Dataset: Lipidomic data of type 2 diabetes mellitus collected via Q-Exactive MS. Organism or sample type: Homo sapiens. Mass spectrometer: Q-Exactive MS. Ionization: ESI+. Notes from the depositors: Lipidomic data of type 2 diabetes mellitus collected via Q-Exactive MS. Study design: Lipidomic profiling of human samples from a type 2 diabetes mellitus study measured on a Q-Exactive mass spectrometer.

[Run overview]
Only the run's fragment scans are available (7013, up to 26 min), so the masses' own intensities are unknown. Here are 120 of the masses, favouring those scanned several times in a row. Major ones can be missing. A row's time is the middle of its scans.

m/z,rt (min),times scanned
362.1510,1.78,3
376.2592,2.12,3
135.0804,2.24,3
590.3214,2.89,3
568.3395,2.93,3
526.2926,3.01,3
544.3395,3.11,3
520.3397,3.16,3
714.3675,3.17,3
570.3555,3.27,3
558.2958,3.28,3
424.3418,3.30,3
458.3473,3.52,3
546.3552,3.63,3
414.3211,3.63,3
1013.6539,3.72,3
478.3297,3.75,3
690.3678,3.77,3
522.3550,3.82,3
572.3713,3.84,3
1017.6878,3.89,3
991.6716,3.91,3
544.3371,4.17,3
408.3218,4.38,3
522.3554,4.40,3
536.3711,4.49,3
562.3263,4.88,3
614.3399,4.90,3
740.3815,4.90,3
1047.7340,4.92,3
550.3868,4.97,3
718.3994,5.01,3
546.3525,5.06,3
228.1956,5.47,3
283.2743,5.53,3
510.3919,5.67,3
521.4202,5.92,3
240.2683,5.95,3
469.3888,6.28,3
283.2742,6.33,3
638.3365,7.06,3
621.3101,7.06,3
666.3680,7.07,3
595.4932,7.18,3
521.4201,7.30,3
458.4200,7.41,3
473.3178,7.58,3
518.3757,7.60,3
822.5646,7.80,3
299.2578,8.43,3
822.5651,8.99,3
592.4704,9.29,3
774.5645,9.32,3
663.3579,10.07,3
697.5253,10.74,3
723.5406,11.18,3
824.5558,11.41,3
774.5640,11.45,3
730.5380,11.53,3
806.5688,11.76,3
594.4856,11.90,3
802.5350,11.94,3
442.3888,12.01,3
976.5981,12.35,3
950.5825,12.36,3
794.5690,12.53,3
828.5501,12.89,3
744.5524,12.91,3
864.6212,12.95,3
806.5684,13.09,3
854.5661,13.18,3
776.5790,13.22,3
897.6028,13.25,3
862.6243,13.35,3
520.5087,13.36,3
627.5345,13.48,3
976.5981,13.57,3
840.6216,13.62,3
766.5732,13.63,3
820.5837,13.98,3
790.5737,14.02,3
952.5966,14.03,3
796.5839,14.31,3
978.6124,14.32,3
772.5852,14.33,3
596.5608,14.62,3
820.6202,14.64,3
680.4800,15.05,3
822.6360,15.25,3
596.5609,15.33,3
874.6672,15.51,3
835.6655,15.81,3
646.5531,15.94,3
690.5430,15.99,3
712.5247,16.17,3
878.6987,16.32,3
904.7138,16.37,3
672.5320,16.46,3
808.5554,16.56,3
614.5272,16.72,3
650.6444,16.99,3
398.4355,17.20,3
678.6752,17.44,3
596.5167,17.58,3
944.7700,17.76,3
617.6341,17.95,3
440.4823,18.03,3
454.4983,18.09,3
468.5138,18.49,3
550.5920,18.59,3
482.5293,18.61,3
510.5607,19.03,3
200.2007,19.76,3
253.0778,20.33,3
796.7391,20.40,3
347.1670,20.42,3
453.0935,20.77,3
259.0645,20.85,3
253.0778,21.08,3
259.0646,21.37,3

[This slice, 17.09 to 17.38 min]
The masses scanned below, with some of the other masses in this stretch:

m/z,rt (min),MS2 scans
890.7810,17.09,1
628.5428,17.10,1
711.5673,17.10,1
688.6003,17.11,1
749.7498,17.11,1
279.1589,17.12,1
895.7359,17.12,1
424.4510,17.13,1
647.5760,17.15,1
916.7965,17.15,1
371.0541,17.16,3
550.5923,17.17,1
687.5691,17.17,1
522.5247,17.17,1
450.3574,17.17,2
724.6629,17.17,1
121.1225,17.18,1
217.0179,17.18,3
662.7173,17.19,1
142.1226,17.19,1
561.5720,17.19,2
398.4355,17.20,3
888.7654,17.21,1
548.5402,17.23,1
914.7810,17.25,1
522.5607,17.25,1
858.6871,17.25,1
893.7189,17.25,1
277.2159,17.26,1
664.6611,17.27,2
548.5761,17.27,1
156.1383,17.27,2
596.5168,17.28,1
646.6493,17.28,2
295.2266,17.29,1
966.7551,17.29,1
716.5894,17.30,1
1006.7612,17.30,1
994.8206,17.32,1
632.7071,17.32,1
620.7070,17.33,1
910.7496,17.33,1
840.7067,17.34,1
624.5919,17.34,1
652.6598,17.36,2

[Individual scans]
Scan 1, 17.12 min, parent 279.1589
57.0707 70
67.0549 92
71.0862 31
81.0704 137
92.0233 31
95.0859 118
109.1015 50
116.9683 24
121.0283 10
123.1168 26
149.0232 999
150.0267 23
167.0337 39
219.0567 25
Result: Tentatively Dibutyl phthalate, CCCCOC(=O)c1ccccc1C(=O)OCCCC or a related isomer (C16H22O4, [M+H]+). (p = 0.66). Class: Benzene and substituted derivatives.
Assigned peaks: 149.0232 C8H5O3+; 109.1015 C8H13+; 95.0859 C7H11+; 81.0704 C6H9+; 67.0549 C5H7+; 57.0707 C4H9+

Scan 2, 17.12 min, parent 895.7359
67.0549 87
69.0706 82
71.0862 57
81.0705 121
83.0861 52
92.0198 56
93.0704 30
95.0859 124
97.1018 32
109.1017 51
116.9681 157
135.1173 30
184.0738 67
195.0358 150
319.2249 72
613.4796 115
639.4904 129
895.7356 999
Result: By mass alone: 135.1173 C10H15+, 109.1017 C8H13+, 97.1018 C7H13+, 95.0859 C7H11+, 93.0704 C7H9+, 83.0861 C6H11+, 81.0705 C6H9+, 71.0862 C5H11+, 69.0706 C5H9+, 67.0549 C5H7+.

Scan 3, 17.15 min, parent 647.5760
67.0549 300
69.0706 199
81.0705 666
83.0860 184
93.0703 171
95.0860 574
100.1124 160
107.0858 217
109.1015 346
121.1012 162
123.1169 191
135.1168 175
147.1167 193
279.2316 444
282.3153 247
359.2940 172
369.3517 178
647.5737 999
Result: By mass alone: 147.1167 C11H15+, 135.1168 C10H15+, 123.1169 C9H15+, 121.1012 C9H13+, 109.1015 C8H13+, 107.0858 C8H11+, 100.1124 C6H14N+, 95.0860 C7H11+, 93.0703 C7H9+, 83.0860 C6H11+, 81.0705 C6H9+, 69.0706 C5H9+, 67.0549 C5H7+.

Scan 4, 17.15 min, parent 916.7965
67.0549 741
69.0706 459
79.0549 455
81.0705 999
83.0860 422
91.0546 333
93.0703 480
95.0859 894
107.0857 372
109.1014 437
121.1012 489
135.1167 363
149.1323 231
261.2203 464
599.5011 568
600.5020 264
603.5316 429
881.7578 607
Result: Ion formula C57H106NO7+; adduct and structure open. (p = 0.91). Class: Glycerolipids.
Assigned peaks: 149.1323 C11H17+; 135.1167 C10H15+; 121.1012 C9H13+; 109.1014 C8H13+; 107.0857 C8H11+; 95.0859 C7H11+; 93.0703 C7H9+; 91.0546 C7H7+; 83.0860 C6H11+; 81.0705 C6H9+; 79.0549 C6H7+; 69.0706 C5H9+; 67.0549 C5H7+

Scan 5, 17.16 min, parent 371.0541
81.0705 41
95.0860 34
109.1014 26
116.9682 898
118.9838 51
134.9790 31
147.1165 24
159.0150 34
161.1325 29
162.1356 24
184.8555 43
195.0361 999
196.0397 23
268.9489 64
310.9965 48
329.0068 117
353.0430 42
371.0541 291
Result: Likely metal adduct ion. (p = 0.78)

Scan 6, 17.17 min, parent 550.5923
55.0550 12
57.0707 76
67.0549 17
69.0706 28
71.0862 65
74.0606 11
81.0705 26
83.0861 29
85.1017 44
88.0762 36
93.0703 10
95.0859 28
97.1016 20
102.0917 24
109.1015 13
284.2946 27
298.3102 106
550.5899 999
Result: By mass alone: 109.1015 C8H13+, 102.0917 C5H12NO+, 97.1016 C7H13+, 95.0859 C7H11+, 93.0703 C7H9+, 88.0762 C4H10NO+, 85.1017 C6H13+, 83.0861 C6H11+, 81.0705 C6H9+, 74.0606 C3H8NO+, 71.0862 C5H11+, 69.0706 C5H9+, 67.0549 C5H7+.

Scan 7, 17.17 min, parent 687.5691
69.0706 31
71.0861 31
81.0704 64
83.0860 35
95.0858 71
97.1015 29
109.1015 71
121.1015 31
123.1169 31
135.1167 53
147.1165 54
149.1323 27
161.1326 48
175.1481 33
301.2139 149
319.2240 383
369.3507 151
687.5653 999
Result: By mass alone: 161.1326 C12H17+, 135.1167 C10H15+, 123.1169 C9H15+, 121.1015 C9H13+, 109.1015 C8H13+, 97.1015 C7H13+, 95.0858 C7H11+, 83.0860 C6H11+, 81.0704 C6H9+, 71.0861 C5H11+, 69.0706 C5H9+.

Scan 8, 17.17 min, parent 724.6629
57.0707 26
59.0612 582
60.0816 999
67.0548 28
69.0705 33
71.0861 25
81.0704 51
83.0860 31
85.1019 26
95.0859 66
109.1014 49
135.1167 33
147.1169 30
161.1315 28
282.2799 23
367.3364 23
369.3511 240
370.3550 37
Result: By mass alone: 95.0859 C7H11+, 81.0704 C6H9+.

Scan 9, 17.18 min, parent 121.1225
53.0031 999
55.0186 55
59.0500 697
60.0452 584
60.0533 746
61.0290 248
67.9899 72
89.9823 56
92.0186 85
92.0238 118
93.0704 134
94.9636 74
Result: Unassigned.

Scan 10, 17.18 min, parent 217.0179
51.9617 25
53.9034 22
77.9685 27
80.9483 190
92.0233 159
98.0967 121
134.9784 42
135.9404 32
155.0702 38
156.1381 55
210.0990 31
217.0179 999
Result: Likely inorganic or metal-containing ion. This scan alone may not settle the call. (p = 0.78)

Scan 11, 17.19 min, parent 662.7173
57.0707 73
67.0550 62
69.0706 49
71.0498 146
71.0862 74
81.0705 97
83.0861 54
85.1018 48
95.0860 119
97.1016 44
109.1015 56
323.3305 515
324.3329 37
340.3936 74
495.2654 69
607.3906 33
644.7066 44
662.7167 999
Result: Best ion formula, uncertain: C45H92NO+. (p = 0.51).
Assigned peaks: 662.7167 C45H92NO+ (precursor); 644.7066 C45H90N+ (loss of H2O); 109.1015 C8H13+; 97.1016 C7H13+; 95.0860 C7H11+; 85.1018 C6H13+; 83.0861 C6H11+; 81.0705 C6H9+; 71.0862 C5H11+; 71.0498 C4H7O+; 69.0706 C5H9+; 67.0550 C5H7+; 57.0707 C4H9+

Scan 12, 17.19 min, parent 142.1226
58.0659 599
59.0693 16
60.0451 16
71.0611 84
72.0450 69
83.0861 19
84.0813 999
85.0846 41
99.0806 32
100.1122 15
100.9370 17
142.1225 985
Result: Ion C8H16NO+, likely [M+H]+ of C8H15NO; structure open. (p = 0.72).
Assigned peaks: 142.1225 C8H16NO+ (precursor); 84.0813 C5H10N+ (loss of C3H6O); 72.0450 C3H6NO+ (loss of C5H10); 58.0659 C3H8N+ (loss of C5H8O)

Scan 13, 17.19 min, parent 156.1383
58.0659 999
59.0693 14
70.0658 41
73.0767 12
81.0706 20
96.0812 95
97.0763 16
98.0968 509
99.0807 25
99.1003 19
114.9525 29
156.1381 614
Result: [M+H]+ of C9H17NO; best candidate, uncertain: Triacetonamine, CC1(C)CC(=O)CC(C)(C)N1. (p = 0.66).
Ranked candidates for C9H17NO [M+H]+: Triacetonamine, CC1(C)CC(=O)CC(C)(C)N1: 66%; other: 34%
Assigned peaks: 156.1381 C9H18NO+ (precursor); 98.0968 C6H12N+ (loss of C3H6O); 96.0812 C6H10N+ (loss of C3H8O); 70.0658 C4H8N+ (loss of C5H10O); 58.0659 C3H8N+ (loss of C6H10O)

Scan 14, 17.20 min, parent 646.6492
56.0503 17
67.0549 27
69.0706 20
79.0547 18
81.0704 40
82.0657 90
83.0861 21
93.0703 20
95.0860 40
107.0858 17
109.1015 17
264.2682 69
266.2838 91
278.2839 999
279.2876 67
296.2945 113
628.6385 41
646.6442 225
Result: Ion formula C43H84NO2+; adduct and structure open.

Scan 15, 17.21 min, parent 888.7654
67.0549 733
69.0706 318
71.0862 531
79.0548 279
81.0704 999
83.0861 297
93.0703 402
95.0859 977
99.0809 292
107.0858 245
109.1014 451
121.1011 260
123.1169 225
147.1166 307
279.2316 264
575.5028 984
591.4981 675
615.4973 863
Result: Best ion formula, uncertain: C55H102NO7+.
Assigned peaks: 591.4981 C37H67O5+; 147.1166 C11H15+; 123.1169 C9H15+; 121.1011 C9H13+; 109.1014 C8H13+; 107.0858 C8H11+; 99.0809 C6H11O+; 95.0859 C7H11+; 93.0703 C7H9+; 83.0861 C6H11+; 81.0704 C6H9+; 79.0548 C6H7+; 71.0862 C5H11+; 69.0706 C5H9+; 67.0549 C5H7+

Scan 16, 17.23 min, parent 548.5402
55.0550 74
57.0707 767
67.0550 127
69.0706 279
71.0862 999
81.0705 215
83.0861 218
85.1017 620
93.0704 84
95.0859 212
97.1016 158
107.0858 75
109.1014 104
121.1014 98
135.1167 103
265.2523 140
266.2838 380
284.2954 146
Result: Best ion formula, uncertain: C36H70NO2+. (p = 0.57).
Ranked candidates for C36H69NO2 [M+H]+: [[(Z)-octadec-9-enyl]amino] (Z)-octadec-9-enoate, CCCCCCCCC=CCCCCCCCCNOC(=O)CCCCCCCC=CCCCCCCCC: 10%; [(Z)-18-aminooctadec-9-enyl] (Z)-octadec-9-enoate, CCCCCCCCC=CCCCCCCCC(=O)OCCCCCCCCC=CCCCCCCCCN: 5%; other: 85%
Assigned peaks: 284.2954 C18H38NO+; 135.1167 C10H15+; 121.1014 C9H13+; 109.1014 C8H13+; 107.0858 C8H11+; 97.1016 C7H13+; 95.0859 C7H11+; 93.0704 C7H9+; 85.1017 C6H13+; 83.0861 C6H11+; 81.0705 C6H9+; 71.0862 C5H11+; 69.0706 C5H9+; 67.0550 C5H7+; 57.0707 C4H9+; 55.0550 C4H7+

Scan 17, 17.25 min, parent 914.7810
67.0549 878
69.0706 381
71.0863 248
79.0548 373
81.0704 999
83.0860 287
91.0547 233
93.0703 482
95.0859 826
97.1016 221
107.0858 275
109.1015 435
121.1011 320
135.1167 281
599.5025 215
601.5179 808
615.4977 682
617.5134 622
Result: Best ion formula, uncertain: C57H104NO7+.
Assigned peaks: 135.1167 C10H15+; 121.1011 C9H13+; 109.1015 C8H13+; 107.0858 C8H11+; 97.1016 C7H13+; 95.0859 C7H11+; 93.0703 C7H9+; 91.0547 C7H7+; 83.0860 C6H11+; 81.0704 C6H9+; 79.0548 C6H7+; 71.0863 C5H11+; 69.0706 C5H9+; 67.0549 C5H7+

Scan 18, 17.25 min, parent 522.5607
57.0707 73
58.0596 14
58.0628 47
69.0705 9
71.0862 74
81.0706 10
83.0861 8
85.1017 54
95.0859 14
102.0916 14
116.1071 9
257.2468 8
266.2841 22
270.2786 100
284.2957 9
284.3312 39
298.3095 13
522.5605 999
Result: Ion formula C35H72NO+; adduct and structure open. (p = 0.92). Class: Fatty Acyls.
Assigned peaks: 522.5605 C35H72NO+ (precursor); 284.3312 C19H42N+; 284.2957 C18H38NO+; 266.2841 C18H36N+; 116.1071 C6H14NO+; 102.0916 C5H12NO+; 95.0859 C7H11+; 85.1017 C6H13+; 83.0861 C6H11+; 81.0706 C6H9+; 71.0862 C5H11+; 69.0705 C5H9+; 57.0707 C4H9+

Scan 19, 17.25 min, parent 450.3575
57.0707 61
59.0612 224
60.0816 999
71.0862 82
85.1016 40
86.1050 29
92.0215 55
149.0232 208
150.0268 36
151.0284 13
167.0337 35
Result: Best ion formula, uncertain: C27H48NO4+. This ion alone may not settle the call. (p = 0.84).
Assigned peaks: 149.0232 C8H5O3+; 71.0862 C5H11+; 57.0707 C4H9+

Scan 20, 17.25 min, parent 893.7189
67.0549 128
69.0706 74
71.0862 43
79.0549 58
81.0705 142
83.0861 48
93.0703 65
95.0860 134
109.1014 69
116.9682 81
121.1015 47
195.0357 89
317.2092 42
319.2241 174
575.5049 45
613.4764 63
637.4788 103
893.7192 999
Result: Ion formula C55H98NaO7+; adduct and structure open. (p = 0.94). Class: Glycerolipids.
Assigned peaks: 893.7192 C55H98NaO7+ (precursor); 575.5049 C37H67O4+; 317.2092 C18H30NaO3+; 121.1015 C9H13+; 109.1014 C8H13+; 95.0860 C7H11+; 93.0703 C7H9+; 83.0861 C6H11+; 81.0705 C6H9+; 79.0549 C6H7+; 71.0862 C5H11+; 69.0706 C5H9+; 67.0549 C5H7+

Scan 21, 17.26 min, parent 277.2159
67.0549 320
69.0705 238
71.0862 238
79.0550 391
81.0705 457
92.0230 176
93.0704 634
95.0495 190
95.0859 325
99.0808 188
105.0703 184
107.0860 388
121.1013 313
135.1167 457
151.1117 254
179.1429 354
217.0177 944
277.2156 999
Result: Ion formula C18H29O2+; adduct and structure open. Possibly formed in the source. (p = 1.00).
Assigned peaks: 277.2156 C18H29O2+ (precursor); 179.1429 C12H19O+ (loss of C6H10O); 151.1117 C10H15O+; 135.1167 C10H15+; 121.1013 C9H13+; 107.0860 C8H11+; 105.0703 C8H9+; 99.0808 C6H11O+; 95.0859 C7H11+; 95.0495 C6H7O+; 93.0704 C7H9+; 81.0705 C6H9+; 79.0550 C6H7+; 71.0862 C5H11+; 69.0705 C5H9+; 67.0549 C5H7+

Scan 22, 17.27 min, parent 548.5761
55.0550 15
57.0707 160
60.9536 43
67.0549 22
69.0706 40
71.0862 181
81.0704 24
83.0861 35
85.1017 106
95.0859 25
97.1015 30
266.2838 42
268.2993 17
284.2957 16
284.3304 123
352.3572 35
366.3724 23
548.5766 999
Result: Ion formula C37H74NO+; adduct and structure open. (p = 0.92). Class: Fatty Acyls.
Assigned peaks: 548.5766 C37H74NO+ (precursor); 284.2957 C18H38NO+; 97.1015 C7H13+; 95.0859 C7H11+; 85.1017 C6H13+; 83.0861 C6H11+; 81.0704 C6H9+; 71.0862 C5H11+; 69.0706 C5H9+; 67.0549 C5H7+; 57.0707 C4H9+; 55.0550 C4H7+

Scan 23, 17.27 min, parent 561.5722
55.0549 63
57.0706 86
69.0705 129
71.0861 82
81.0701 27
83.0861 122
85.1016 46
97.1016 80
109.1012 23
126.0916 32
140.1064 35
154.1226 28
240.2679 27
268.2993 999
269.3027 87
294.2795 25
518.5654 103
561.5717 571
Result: Best ion formula, uncertain: C37H73N2O+.

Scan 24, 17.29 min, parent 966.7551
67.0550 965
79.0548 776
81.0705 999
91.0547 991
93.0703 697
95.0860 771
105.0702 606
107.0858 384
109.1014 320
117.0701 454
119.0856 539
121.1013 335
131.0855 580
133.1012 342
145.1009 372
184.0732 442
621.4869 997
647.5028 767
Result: triacylglycerol; TG 60:13; C63H96O6; [M+NH4]+.
Assigned peaks: 145.1009 C11H13+; 133.1012 C10H13+; 131.0855 C10H11+; 121.1013 C9H13+; 119.0856 C9H11+; 117.0701 C9H9+; 109.1014 C8H13+; 107.0858 C8H11+; 105.0702 C8H9+; 95.0860 C7H11+; 93.0703 C7H9+; 91.0547 C7H7+; 81.0705 C6H9+; 79.0548 C6H7+; 67.0550 C5H7+

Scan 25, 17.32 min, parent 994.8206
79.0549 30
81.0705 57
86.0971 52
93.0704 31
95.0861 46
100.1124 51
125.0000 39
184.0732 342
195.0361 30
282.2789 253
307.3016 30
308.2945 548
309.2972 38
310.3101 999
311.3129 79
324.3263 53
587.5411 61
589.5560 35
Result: By mass alone: 100.1124 C6H14N+, 86.0971 C5H12N+, 81.0705 C6H9+.

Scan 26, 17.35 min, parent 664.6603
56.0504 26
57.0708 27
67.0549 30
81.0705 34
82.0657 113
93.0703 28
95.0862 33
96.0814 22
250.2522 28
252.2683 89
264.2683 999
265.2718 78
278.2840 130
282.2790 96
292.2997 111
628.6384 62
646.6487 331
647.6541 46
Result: ceramide; Cer 18:1;O2/25:0; C43H85NO3; [M+H]+.
Assigned peaks: 282.2790 C18H36NO+; 82.0657 C5H8N+

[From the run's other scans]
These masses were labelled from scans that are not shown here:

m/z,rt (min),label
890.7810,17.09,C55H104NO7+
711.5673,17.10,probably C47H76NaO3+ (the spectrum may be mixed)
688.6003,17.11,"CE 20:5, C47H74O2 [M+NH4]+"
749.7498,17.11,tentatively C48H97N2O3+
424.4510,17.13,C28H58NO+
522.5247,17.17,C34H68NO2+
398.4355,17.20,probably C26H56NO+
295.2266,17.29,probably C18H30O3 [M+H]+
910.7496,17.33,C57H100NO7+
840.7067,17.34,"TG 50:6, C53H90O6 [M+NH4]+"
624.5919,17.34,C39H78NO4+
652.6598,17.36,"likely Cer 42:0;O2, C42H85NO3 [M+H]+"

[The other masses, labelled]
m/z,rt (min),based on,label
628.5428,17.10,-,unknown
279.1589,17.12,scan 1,"tentatively Dibutyl phthalate or an isomer, C16H22O4 [M+H]+, usually a lab contaminant"
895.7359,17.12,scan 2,unknown
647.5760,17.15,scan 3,unknown
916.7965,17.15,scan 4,C57H106NO7+
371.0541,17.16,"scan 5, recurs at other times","probably a metal adduct ion (perhaps background, or a peak's tail)"
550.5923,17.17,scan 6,unknown
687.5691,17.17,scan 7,unknown
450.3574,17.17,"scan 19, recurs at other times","tentatively C27H48NO4+ (perhaps background, or a peak's tail)"
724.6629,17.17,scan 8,unknown
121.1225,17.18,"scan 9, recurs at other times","unknown (perhaps background, or a peak's tail)"
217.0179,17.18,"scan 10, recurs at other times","probably an inorganic or metal-containing ion (perhaps background, or a peak's tail)"
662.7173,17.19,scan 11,tentatively C45H92NO+
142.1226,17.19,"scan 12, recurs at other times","probably C8H15NO [M+H]+ (perhaps background, or a peak's tail)"
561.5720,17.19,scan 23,tentatively C37H73N2O+
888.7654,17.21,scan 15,tentatively C55H102NO7+
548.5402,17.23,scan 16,tentatively C36H70NO2+
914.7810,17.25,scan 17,tentatively C57H104NO7+
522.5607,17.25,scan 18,C35H72NO+
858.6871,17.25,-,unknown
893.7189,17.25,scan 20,C55H98NaO7+
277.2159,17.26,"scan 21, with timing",probably [M+H-H2O]+ of the molecule that gives 295.2266 (C18H30O3)
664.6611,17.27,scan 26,"Cer 18:1;O2/25:0, C43H85NO3 [M+H]+"
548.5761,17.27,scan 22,C37H74NO+
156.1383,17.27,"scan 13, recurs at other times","tentatively Triacetonamine, C9H17NO [M+H]+, usually a lab contaminant (perhaps background, or a peak's tail)"
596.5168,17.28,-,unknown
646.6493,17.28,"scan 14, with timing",probably [M+H-H2O]+ of the molecule that gives 664.6611 (Cer 18:1;O2/25:0)
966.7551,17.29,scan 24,"TG 60:13, C63H96O6 [M+NH4]+"
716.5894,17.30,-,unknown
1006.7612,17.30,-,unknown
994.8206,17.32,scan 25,unknown
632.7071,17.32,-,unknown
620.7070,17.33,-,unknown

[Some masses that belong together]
- At 17.27 min, 2 masses probably come from one molecule, Cer 18:1;O2/25:0 (C43H85NO3): 664.6611 [M+H]+ and 646.6493 [M+H-H2O]+.
- At 17.29 min, 2 masses probably come from one molecule, C18H30O3: 295.2266 [M+H]+ and 277.2159 [M+H-H2O]+.